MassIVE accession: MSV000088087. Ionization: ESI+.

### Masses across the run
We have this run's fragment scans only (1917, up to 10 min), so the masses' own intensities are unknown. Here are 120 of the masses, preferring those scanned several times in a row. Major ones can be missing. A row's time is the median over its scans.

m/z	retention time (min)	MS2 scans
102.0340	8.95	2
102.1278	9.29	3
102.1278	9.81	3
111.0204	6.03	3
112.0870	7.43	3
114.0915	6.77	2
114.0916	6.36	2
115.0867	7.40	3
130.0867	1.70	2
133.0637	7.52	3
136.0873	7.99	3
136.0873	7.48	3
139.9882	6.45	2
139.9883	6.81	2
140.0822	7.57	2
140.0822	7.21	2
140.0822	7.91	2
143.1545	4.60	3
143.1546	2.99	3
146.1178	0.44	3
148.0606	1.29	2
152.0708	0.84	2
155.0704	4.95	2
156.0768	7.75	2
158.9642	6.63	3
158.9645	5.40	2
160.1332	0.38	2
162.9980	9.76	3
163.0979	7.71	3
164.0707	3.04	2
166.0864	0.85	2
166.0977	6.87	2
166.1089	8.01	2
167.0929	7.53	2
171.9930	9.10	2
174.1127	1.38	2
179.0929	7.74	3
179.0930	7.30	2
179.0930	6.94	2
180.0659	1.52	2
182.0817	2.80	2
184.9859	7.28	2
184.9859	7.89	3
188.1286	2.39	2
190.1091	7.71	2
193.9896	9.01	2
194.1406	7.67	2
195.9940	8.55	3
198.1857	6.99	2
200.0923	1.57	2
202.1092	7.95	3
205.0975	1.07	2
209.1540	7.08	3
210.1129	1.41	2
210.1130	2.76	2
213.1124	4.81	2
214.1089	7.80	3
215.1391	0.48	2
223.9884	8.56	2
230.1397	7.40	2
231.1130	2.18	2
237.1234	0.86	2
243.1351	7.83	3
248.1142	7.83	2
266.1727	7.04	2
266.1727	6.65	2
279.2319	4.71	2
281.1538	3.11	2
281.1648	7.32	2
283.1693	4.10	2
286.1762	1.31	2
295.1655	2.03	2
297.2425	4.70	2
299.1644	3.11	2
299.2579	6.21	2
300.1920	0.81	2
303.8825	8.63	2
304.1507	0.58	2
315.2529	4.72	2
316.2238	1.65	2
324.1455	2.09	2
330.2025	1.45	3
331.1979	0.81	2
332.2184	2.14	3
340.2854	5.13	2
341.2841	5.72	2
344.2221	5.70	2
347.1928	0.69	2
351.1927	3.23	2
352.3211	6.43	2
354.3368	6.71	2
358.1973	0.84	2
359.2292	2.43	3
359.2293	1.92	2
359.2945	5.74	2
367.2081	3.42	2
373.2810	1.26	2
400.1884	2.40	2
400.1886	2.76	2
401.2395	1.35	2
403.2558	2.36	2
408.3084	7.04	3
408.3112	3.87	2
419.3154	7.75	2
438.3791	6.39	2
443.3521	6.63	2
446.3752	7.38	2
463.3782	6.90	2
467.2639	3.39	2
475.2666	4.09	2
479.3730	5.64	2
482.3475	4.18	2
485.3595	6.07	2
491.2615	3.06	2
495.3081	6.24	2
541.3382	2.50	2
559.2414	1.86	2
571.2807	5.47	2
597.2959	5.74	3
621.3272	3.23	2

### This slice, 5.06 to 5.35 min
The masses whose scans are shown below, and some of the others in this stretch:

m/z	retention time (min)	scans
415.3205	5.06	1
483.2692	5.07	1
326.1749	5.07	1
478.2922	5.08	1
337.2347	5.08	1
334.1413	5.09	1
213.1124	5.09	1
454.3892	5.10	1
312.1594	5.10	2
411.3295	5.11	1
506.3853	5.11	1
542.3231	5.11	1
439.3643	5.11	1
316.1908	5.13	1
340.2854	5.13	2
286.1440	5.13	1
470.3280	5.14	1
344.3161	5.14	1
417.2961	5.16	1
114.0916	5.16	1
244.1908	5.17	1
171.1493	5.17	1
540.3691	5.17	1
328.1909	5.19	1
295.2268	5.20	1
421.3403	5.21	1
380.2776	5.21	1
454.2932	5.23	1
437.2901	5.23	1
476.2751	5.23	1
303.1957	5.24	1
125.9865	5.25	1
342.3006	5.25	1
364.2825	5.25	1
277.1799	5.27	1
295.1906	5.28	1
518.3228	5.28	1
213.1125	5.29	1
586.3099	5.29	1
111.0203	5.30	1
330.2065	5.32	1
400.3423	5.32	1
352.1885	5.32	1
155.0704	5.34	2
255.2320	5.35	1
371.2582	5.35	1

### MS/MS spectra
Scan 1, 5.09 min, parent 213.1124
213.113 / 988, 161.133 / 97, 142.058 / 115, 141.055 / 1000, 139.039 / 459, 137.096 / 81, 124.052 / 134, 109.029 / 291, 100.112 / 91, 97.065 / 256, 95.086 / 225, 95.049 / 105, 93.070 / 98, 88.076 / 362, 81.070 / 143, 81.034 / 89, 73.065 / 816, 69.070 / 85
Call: C11H17O4+; most likely C11H16O4 as [M+H]+. No structure assigned.
Fragment ions:
- 213.113 = precursor
- 141.055 = C7H9O3+ (C4H8O lost)
- 139.039 = C7H7O3+ (C4H10O lost)
- 137.096 = C9H13O+ (C2H4O3 lost)
- 124.052 = C7H8O2+•
- 109.029 = C6H5O2+ (C5H12O2 lost)
- 97.065 = C6H9O+ (C5H8O3 lost)
- 95.086 = C7H11+ (C4H6O4 lost)
- 95.049 = C6H7O+ (C5H10O3 lost)
- 93.070 = C7H9+ (C4H8O4 lost)
- 81.070 = C6H9+ (C5H8O4 lost)
- 81.034 = C5H5O+ (C6H12O3 lost)
- 73.065 = C4H9O+ (C7H8O3 lost)
- 69.070 = C5H9+ (C6H8O4 lost)

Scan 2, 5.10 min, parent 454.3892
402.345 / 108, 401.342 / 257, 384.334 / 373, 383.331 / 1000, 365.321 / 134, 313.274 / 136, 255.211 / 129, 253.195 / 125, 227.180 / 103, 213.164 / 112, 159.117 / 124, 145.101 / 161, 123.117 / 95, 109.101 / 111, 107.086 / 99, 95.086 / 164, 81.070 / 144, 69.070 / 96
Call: [M+NH4]+ of C27H48O4; a weak lead is 5beta-cholestane-3alpha,7alpha,12alpha,26-tetrol, CC(CO)CCCC(C)C1CCC2C3C(O)CC4CC(O)CCC4(C)C3CC(O)C12C or something close to it. Class: Steroids and steroid derivatives.
Fragment ions:
- 401.342 = C27H45O2+ (2 H2O + NH3 lost)
- 383.331 = C27H43O+
- 365.321 = C27H41+
- 313.274 = C19H37O3+ (C8H15NO lost)
- 227.180 = C17H23+
- 213.164 = C16H21+
- 159.117 = C12H15+
- 145.101 = C11H13+
- 123.117 = C9H15+
- 109.101 = C8H13+
- 107.086 = C8H11+
- 95.086 = C7H11+
- 81.070 = C6H9+
- 69.070 = C5H9+
Chance of each structure for C27H48O4 [M+NH4]+:
- 0.11 5beta-cholestane-3alpha,7alpha,12alpha,26-tetrol, CC(CO)CCCC(C)C1CCC2C3C(O)CC4CC(O)CCC4(C)C3CC(O)C12C
- 0.89 something else

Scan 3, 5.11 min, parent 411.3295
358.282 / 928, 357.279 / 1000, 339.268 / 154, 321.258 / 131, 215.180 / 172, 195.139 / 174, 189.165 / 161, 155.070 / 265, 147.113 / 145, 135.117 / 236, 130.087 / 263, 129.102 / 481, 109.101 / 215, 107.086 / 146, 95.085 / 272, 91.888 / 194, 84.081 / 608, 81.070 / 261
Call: Composition C24H44NO4+; not identified further. What was isolated is the M+1 isotope of that ion.

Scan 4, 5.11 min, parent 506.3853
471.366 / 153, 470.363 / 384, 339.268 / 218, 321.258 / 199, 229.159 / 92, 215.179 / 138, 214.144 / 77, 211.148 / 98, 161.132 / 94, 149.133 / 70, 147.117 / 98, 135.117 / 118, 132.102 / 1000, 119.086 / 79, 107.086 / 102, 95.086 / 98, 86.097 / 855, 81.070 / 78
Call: Likely leucinodeoxycholic acid, CC(C)CC(NC(=O)CCC(C)C1CCC2C3CCC4CC(O)CCC4(C)C3CC(O)C12C)C(=O)O or a close isomer (C30H51NO5, [M+H]+). Class: Steroids and steroid derivatives.
Fragment ions:
- 470.363 = C30H48NO3+ (2 H2O lost)
- 229.159 = C16H21O+
- 215.179 = C16H23+
- 214.144 = C11H20NO3+
- 211.148 = C16H19+
- 161.132 = C12H17+
- 149.133 = C11H17+
- 147.117 = C11H15+
- 135.117 = C10H15+
- 132.102 = C6H14NO2+
- 119.086 = C9H11+
- 107.086 = C8H11+
- 95.086 = C7H11+
- 86.097 = C5H12N+
- 81.070 = C6H9+

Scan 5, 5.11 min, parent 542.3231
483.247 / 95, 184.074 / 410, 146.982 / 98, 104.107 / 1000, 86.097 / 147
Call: Likely the lipid LPC 20:5 (C28H48NO7P, [M+H]+).
Fragment ions:
- 184.074 = C5H15NO4P+
- 104.107 = C5H14NO+
- 86.097 = C5H12N+

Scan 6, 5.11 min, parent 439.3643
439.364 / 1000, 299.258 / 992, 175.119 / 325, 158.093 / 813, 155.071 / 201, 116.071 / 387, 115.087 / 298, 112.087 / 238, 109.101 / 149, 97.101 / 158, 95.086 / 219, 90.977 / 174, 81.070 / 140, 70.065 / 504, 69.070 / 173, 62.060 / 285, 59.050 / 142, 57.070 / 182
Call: Best ion formula, uncertain: C24H47N4O3+. This scan alone may not settle the call.
Fragment ions:
- 439.364 = precursor
- 299.258 = C18H35O3+ (C6H12N4 lost)
- 175.119 = C6H15N4O2+
- 158.093 = C6H12N3O2+
- 155.071 = C8H11O3+
- 116.071 = C5H10NO2+
- 115.087 = C5H11N2O+
- 112.087 = C5H10N3+
- 109.101 = C8H13+
- 97.101 = C7H13+
- 95.086 = C7H11+
- 81.070 = C6H9+
- 70.065 = C4H8N+
- 69.070 = C5H9+
- 62.060 = C2H8NO+
- 59.050 = C3H7O+
- 57.070 = C4H9+

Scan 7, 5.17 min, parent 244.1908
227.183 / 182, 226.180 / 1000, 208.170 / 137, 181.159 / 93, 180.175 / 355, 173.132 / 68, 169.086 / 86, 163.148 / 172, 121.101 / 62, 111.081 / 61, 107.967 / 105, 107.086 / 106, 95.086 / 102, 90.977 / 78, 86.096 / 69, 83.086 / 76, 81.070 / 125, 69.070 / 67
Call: C13H26NO3+; most likely C13H25NO3 as [M+H]+. No structure assigned.
Fragment ions:
- 226.180 = C13H24NO2+ (H2O lost)
- 208.170 = C13H22NO+ (2 H2O lost)
- 181.159 = C12H21O+ (CH5NO2 lost)
- 180.175 = C12H22N+ (CH2O2 + H2O lost)
- 173.132 = C13H17+
- 163.148 = C12H19+
- 121.101 = C9H13+
- 111.081 = C7H11O+ (C6H15NO2 lost)
- 107.086 = C8H11+
- 95.086 = C7H11+ (C6H15NO3 lost)
- 86.096 = C5H12N+ (C8H14O3 lost)
- 83.086 = C6H11+ (C7H15NO3 lost)
- 81.070 = C6H9+ (C7H17NO3 lost)
- 69.070 = C5H9+ (C8H17NO3 lost)
Chance of each structure for C13H25NO3 [M+H]+:
- 0.21 13-amino-13-oxotridecanoic acid, NC(=O)CCCCCCCCCCCC(=O)O (in silico)
- 0.79 something else

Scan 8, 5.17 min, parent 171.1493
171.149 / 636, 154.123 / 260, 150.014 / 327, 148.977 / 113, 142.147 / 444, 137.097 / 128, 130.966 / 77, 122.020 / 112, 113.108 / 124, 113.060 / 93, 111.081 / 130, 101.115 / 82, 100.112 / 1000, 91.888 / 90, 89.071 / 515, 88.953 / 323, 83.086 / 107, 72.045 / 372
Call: C9H19N2O+; most likely C9H18N2O as [M+H]+. No structure assigned.
Fragment ions:
- 171.149 = precursor
- 154.123 = C9H16NO+ (NH3 lost)
- 113.108 = C6H13N2+ (C3H6O lost)
- 111.081 = C7H11O+ (C2H8N2 lost)
- 100.112 = C6H14N+ (C3H5NO lost)
- 89.071 = C3H9N2O+ (C6H10 lost)
- 83.086 = C6H11+ (C3H8N2O lost)
- 72.045 = C3H6NO+ (C6H13N lost)

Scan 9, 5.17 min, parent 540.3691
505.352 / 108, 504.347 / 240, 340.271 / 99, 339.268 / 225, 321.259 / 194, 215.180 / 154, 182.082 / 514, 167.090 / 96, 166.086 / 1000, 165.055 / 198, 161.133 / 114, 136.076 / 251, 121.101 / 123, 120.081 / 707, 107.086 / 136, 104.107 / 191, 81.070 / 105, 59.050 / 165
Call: Level 2: Phenylalanine conjugated chenodeoxycholic acid | C33H49NO5 | [M+H]+ | CC(CCC(=O)NC(Cc1ccccc1)C(=O)O)C1CCC2C3C(O)CC4CC(O)CCC4(C)C3CCC12C.
Fragment ions:
- 504.347 = C33H46NO3+ (2 H2O lost)
- 339.268 = C24H35O+
- 321.259 = C24H33+
- 215.180 = C16H23+
- 182.082 = C9H12NO3+
- 166.086 = C9H12NO2+
- 165.055 = C9H9O3+
- 161.133 = C12H17+
- 136.076 = C8H10NO+
- 121.101 = C9H13+
- 120.081 = C8H10N+ phenylalanine immonium
- 107.086 = C8H11+
- 104.107 = C5H14NO+
- 81.070 = C6H9+

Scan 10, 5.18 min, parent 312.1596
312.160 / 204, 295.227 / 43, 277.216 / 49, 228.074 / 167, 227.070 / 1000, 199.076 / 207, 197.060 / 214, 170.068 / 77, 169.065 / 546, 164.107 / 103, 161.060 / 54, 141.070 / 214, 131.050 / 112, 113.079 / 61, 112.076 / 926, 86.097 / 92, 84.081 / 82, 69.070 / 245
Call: [M+H]+ of C19H21NO3, probably Piperettine, O=C(C=CC=CC=Cc1ccc2c(c1)OCO2)N1CCCCC1.
Fragment ions:
- 312.160 = precursor
- 227.070 = C14H11O3+ (C5H11N lost)
- 199.076 = C13H11O2+ (C6H11NO lost)
- 197.060 = C13H9O2+ (C6H13NO lost)
- 169.065 = C12H9O+ (C7H13NO2 lost)
- 164.107 = C10H14NO+ (C9H8O2 lost)
- 161.060 = C10H9O2+ (C9H13NO lost)
- 141.070 = C11H9+ (C8H13NO3 lost)
- 131.050 = C9H7O+ (C10H15NO2 lost)
- 112.076 = C6H10NO+
- 86.097 = C5H12N+
- 84.081 = C5H10N+ tetrahydropyridinium (piperidine type)
- 69.070 = C5H9+
Chance of each structure for C19H21NO3 [M+H]+:
- 0.72 Piperettine, O=C(C=CC=CC=Cc1ccc2c(c1)OCO2)N1CCCCC1
- 0.28 something else

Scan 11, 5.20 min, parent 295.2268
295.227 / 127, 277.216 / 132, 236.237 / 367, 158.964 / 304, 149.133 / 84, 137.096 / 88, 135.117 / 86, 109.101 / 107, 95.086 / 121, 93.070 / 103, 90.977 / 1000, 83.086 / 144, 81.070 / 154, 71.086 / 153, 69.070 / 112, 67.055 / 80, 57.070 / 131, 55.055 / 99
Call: Composition C18H31O3+; not identified further. Some main peaks are unassigned, so the spectrum may be mixed.

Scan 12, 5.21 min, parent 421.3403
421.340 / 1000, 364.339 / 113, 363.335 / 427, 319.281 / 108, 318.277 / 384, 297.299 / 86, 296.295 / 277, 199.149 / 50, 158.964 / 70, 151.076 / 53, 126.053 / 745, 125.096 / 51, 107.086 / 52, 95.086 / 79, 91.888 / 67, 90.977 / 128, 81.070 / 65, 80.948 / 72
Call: [M+Na]+ of C23H46N2O3; a weak lead is pendecamaine, CCCCCCCCCCCCCCCC(=O)NCCC[N+](C)(C)CC(=O)[O-] or something close to it.
Fragment ions:
- 421.340 = precursor
- 363.335 = C21H44N2NaO+ (C2H2O2 lost)
- 318.277 = C19H37NNaO+ (C4H9NO2 lost)
- 296.295 = C19H38NO+ (C4H8NNaO2 lost)
- 199.149 = C15H19+
- 151.076 = C9H11O2+
- 126.053 = C4H9NNaO2+
- 125.096 = C8H13O+
- 107.086 = C8H11+
- 95.086 = C7H11+
- 81.070 = C6H9+

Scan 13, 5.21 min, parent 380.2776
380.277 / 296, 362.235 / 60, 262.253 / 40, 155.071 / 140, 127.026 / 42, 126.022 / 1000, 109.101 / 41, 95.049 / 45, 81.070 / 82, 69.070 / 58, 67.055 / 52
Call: Best ion formula, uncertain: C20H39NNaO4+. Another ion of the same compound would help confirm this. Some main peaks are unassigned, so the spectrum may be mixed.

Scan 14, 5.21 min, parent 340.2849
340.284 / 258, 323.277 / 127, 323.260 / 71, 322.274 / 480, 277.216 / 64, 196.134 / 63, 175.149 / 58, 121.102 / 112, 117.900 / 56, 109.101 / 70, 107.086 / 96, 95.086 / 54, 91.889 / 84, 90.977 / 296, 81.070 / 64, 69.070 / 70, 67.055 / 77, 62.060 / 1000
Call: Composition C20H38NO3+; not identified further.
Fragment ions:
- 340.284 = precursor
- 322.274 = C20H36NO2+ (H2O lost)
- 277.216 = C18H29O2+
- 196.134 = C11H18NO2+ (C9H20O lost)
- 175.149 = C13H19+
- 121.102 = C9H13+
- 109.101 = C8H13+
- 107.086 = C8H11+
- 95.086 = C7H11+
- 81.070 = C6H9+
- 69.070 = C5H9+
- 67.055 = C5H7+
- 62.060 = C2H8NO+

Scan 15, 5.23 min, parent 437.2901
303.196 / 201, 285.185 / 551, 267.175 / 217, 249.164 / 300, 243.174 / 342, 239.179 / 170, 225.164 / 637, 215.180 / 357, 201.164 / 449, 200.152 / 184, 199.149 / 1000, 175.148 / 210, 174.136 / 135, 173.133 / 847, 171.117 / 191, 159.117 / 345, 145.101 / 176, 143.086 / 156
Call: Level 2: Simvastatin acid | C25H40O6 | [M+H]+ | CCC(C)(C)C(=O)OC1CC(C)C=C2C=CC(C)C(CCC(O)CC(O)CC(=O)O)C21.
Fragment ions:
- 303.196 = C19H27O3+ (C6H14O3 lost)
- 243.174 = C17H23O+ (C8H18O5 lost)
- 239.179 = C18H23+
- 225.164 = C17H21+
- 215.180 = C16H23+
- 201.164 = C15H21+
- 199.149 = C15H19+
- 175.148 = C13H19+
- 173.133 = C13H17+
- 171.117 = C13H15+
- 159.117 = C12H15+
- 145.101 = C11H13+
- 143.086 = C11H11+

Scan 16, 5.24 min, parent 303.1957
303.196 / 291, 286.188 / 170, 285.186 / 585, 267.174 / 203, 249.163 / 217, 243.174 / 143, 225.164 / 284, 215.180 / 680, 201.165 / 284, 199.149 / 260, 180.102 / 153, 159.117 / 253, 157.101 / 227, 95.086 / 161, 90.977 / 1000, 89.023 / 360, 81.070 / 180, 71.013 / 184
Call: C19H27O3+; most likely C19H26O3 as [M+H]+. No structure assigned.
Fragment ions:
- 303.196 = precursor
- 285.186 = C19H25O2+ (H2O lost)
- 267.174 = C19H23O+ (2 H2O lost)
- 249.163 = C19H21+ (3 H2O lost)
- 243.174 = C17H23O+ (C2H4O2 lost)
- 225.164 = C17H21+ (C2H6O3 lost)
- 215.180 = C16H23+ (C3H4O3 lost)
- 201.165 = C15H21+ (C4H6O3 lost)
- 199.149 = C15H19+ (C4H8O3 lost)
- 159.117 = C12H15+ (C7H12O3 lost)
- 157.101 = C12H13+ (C7H14O3 lost)
- 95.086 = C7H11+
- 89.023 = C3H5O3+
- 81.070 = C6H9+
- 71.013 = C3H3O2+
Chance of each structure:
- 0.11 CC1C=C2C=CC(C)C(C=CC3CC(O)CC(=O)O3)C2CC1 as [M+H]+ (in silico)
- 0.04 Monacolin J, CC1C=C2C=CC(C)C(CCC3CC(O)CC(=O)O3)C2C(O)C1 as [M+H-H2O]+
- 0.85 something else

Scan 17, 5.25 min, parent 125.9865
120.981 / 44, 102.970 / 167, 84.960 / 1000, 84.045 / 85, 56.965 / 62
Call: Likely calcium adduct ion: CaC3H4NO2+.

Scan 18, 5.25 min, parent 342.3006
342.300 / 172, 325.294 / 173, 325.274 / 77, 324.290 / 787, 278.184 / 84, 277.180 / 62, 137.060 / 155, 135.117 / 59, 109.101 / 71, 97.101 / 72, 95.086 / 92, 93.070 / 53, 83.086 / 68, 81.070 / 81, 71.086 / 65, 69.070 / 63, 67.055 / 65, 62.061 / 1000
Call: Composition C20H40NO3+; not identified further.
Fragment ions:
- 342.300 = precursor
- 325.274 = C20H37O3+ (NH3 lost)
- 324.290 = C20H38NO2+ (H2O lost)
- 137.060 = C8H9O2+
- 135.117 = C10H15+
- 109.101 = C8H13+
- 97.101 = C7H13+
- 95.086 = C7H11+
- 93.070 = C7H9+
- 83.086 = C6H11+
- 81.070 = C6H9+
- 71.086 = C5H11+
- 69.070 = C5H9+
- 67.055 = C5H7+
- 62.061 = C2H8NO+

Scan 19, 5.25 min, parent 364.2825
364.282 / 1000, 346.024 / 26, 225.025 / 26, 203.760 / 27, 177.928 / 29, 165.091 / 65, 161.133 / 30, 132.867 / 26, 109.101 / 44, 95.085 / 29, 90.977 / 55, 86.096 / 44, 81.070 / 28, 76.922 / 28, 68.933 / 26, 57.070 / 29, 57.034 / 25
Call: A weak lead: NAE 18:1;O, C20H39NO3, [M+Na]+. Another ion of the same compound would help confirm this.
Fragment ions:
- 364.282 = precursor
- 165.091 = C10H13O2+
- 161.133 = C12H17+
- 109.101 = C8H13+
- 95.085 = C7H11+
- 86.096 = C5H12N+
- 81.070 = C6H9+
- 57.070 = C4H9+
- 57.034 = C3H5O+

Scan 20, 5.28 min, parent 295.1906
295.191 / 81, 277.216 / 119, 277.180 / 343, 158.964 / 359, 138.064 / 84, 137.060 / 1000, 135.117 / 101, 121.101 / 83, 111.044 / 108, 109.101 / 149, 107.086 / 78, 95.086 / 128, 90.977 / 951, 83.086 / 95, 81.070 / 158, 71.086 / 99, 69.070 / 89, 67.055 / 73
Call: [M+H]+ of C17H26O4; a weak lead is 6-Gingerol, CCCCCC(O)CC(=O)CCc1ccc(O)c(OC)c1 or something close to it.
Fragment ions:
- 295.191 = precursor
- 277.180 = C17H25O3+ (H2O lost)
- 137.060 = C8H9O2+ (C9H18O2 lost)
- 135.117 = C10H15+ (C7H12O4 lost)
- 121.101 = C9H13+ (C8H14O4 lost)
- 111.044 = C6H7O2+ (C11H20O2 lost)
- 109.101 = C8H13+ (C9H14O4 lost)
- 107.086 = C8H11+ (C9H16O4 lost)
- 95.086 = C7H11+
- 83.086 = C6H11+
- 81.070 = C6H9+
- 71.086 = C5H11+
- 69.070 = C5H9+
- 67.055 = C5H7+
Chance of each structure for C17H26O4 [M+H]+:
- 0.27 6-Gingerol, CCCCCC(O)CC(=O)CCc1ccc(O)c(OC)c1
- 0.04 Nordihydrocapsiate, COc1cc(COC(=O)CCCCCC(C)C)ccc1O
- 0.69 something else

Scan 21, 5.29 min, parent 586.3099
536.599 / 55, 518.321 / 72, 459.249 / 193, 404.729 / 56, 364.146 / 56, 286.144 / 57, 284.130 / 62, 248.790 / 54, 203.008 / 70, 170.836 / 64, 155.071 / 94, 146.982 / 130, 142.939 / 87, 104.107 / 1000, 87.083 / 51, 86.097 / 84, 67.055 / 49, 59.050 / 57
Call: Low-mass fragments fit 155.071 C8H11O3+, 104.107 C5H14NO+, 86.097 C5H12N+, 59.050 C3H7O+. Often a marker: 104.107 (choline); isomers are possible.

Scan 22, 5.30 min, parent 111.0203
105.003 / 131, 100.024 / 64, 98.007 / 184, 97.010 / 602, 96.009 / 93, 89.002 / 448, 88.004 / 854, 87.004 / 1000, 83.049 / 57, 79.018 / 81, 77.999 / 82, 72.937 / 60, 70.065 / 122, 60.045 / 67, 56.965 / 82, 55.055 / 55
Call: Not annotated.

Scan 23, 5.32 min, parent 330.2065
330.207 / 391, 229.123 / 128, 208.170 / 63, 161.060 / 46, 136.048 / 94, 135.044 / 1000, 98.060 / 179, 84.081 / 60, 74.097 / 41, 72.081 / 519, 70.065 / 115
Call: Tentatively Piperamide-C9:1, O=C(CCCCCCC=Cc1ccc2c(c1)OCO2)N1CCCC1 (C20H27NO3, [M+H]+). Class: Benzodioxoles.
Fragment ions:
- 330.207 = precursor
- 229.123 = C15H17O2+ (C5H11NO lost)
- 208.170 = C13H22NO+ (C7H6O2 lost)
- 161.060 = C10H9O2+ (C10H19NO lost)
- 135.044 = C8H7O2+ (C12H21NO lost)
- 98.060 = C5H8NO+
- 84.081 = C5H10N+
- 74.097 = C4H12N+
- 72.081 = C4H10N+
- 70.065 = C4H8N+
Chance of each structure for C20H27NO3 [M+H]+:
- 0.67 Piperamide-C9:1, O=C(CCCCCCC=Cc1ccc2c(c1)OCO2)N1CCCC1
- 0.33 something else

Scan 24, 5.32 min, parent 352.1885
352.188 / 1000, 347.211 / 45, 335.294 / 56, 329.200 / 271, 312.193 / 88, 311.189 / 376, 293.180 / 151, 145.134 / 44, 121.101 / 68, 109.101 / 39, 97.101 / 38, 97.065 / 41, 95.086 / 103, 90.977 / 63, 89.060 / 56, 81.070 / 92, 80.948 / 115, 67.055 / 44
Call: Comes out with scan 23, and together they fit one molecule, C20H27NO3, as [M+H]+ there and [M+Na]+ here. Tentatively Piperamide-C9:1, O=C(CCCCCCC=Cc1ccc2c(c1)OCO2)N1CCCC1 (C20H27NO3, [M+Na]+). Class: Benzodioxoles. Another ion of the same compound would help confirm this.
Fragment ions:
- 352.188 = precursor
- 329.200 = C20H27NO3+•
- 311.189 = C20H25NO2+•
- 121.101 = C9H13+
- 109.101 = C8H13+
- 97.101 = C7H13+
- 97.065 = C6H9O+
- 95.086 = C7H11+
- 81.070 = C6H9+
- 67.055 = C5H7+

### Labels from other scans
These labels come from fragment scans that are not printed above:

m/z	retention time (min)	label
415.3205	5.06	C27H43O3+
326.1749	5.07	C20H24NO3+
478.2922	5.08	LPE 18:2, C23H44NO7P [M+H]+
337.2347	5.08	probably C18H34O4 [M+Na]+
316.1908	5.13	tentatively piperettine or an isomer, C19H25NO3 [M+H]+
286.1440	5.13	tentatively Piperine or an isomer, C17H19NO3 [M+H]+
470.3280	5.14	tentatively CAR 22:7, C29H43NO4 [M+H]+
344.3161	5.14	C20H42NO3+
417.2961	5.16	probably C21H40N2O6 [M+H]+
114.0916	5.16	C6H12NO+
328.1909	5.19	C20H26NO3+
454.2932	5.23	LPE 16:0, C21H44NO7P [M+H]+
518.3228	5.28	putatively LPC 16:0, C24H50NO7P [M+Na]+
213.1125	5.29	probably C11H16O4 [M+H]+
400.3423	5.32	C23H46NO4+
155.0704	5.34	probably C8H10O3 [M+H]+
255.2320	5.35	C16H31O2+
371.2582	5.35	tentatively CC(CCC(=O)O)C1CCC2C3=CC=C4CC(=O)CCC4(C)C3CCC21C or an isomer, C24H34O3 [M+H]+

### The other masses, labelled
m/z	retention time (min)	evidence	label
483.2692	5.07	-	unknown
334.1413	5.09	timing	probably [M+Na]+ of the molecule that gives 312.1594 (likely Piperettine)
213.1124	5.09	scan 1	probably C11H16O4 [M+H]+
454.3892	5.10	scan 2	tentatively 5beta-cholestane-3alpha,7alpha,12alpha,26-tetrol or an isomer, C27H48O4 [M+NH4]+
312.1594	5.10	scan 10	likely Piperettine, C19H21NO3 [M+H]+
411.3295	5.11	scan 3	perhaps an isotope peak of C24H44NO4+
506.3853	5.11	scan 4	likely leucinodeoxycholic acid or an isomer, C30H51NO5 [M+H]+
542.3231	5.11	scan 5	likely LPC 20:5, C28H48NO7P [M+H]+
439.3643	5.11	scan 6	tentatively C24H47N4O3+
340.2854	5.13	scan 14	C20H38NO3+
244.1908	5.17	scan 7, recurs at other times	probably C13H25NO3 [M+H]+ (perhaps background, or a peak's tail)
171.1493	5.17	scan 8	probably C9H18N2O [M+H]+
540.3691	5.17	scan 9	putatively Phenylalanine conjugated chenodeoxycholic acid, C33H49NO5 [M+H]+
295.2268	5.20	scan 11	probably C18H31O3+ (the spectrum may be mixed)
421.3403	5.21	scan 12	tentatively pendecamaine or an isomer, C23H46N2O3 [M+Na]+, usually a lab contaminant
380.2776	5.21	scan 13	tentatively C20H39NNaO4+ (the spectrum may be mixed)
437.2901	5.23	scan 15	putatively Simvastatin acid, C25H40O6 [M+H]+
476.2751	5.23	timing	probably [M+Na]+ of the molecule that gives 454.2932 (LPE 16:0)
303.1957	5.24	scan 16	probably C19H26O3 [M+H]+
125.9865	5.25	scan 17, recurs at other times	probably a calcium adduct ion (perhaps background, or a peak's tail)
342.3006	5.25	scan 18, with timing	probably [M+H]+ of the molecule that gives 364.2825 (tentatively NAE 18:1;O)
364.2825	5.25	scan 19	tentatively NAE 18:1;O, C20H39NO3 [M+Na]+
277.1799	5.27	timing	probably [M+H-H2O]+ of the molecule that gives 295.1906 (tentatively 6-Gingerol or an isomer)
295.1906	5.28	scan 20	tentatively 6-Gingerol or an isomer, C17H26O4 [M+H]+
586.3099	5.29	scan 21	unknown
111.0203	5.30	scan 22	unknown
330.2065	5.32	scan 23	tentatively Piperamide-C9:1, C20H27NO3 [M+H]+
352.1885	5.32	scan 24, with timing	probably [M+Na]+ of the molecule that gives 330.2065 (tentatively Piperamide-C9:1)

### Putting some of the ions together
- At 5.10 min, 2 masses probably come from one molecule, likely Piperettine (C19H21NO3): 312.1594 [M+H]+ and 334.1413 [M+Na]+.
- At 5.23 min, 2 masses probably come from one molecule, LPE 16:0 (C21H44NO7P): 454.2932 [M+H]+ and 476.2751 [M+Na]+.
- At 5.25 min, 2 masses probably come from one molecule, tentatively NAE 18:1;O (C20H39NO3): 364.2825 [M+Na]+ and 342.3006 [M+H]+.
- At 5.28 min, 2 masses probably come from one molecule, tentatively 6-Gingerol or an isomer (C17H26O4): 295.1906 [M+H]+ and 277.1799 [M+H-H2O]+.
- At 5.32 min, 2 masses probably come from one molecule, tentatively Piperamide-C9:1 (C20H27NO3): 330.2065 [M+H]+ and 352.1885 [M+Na]+.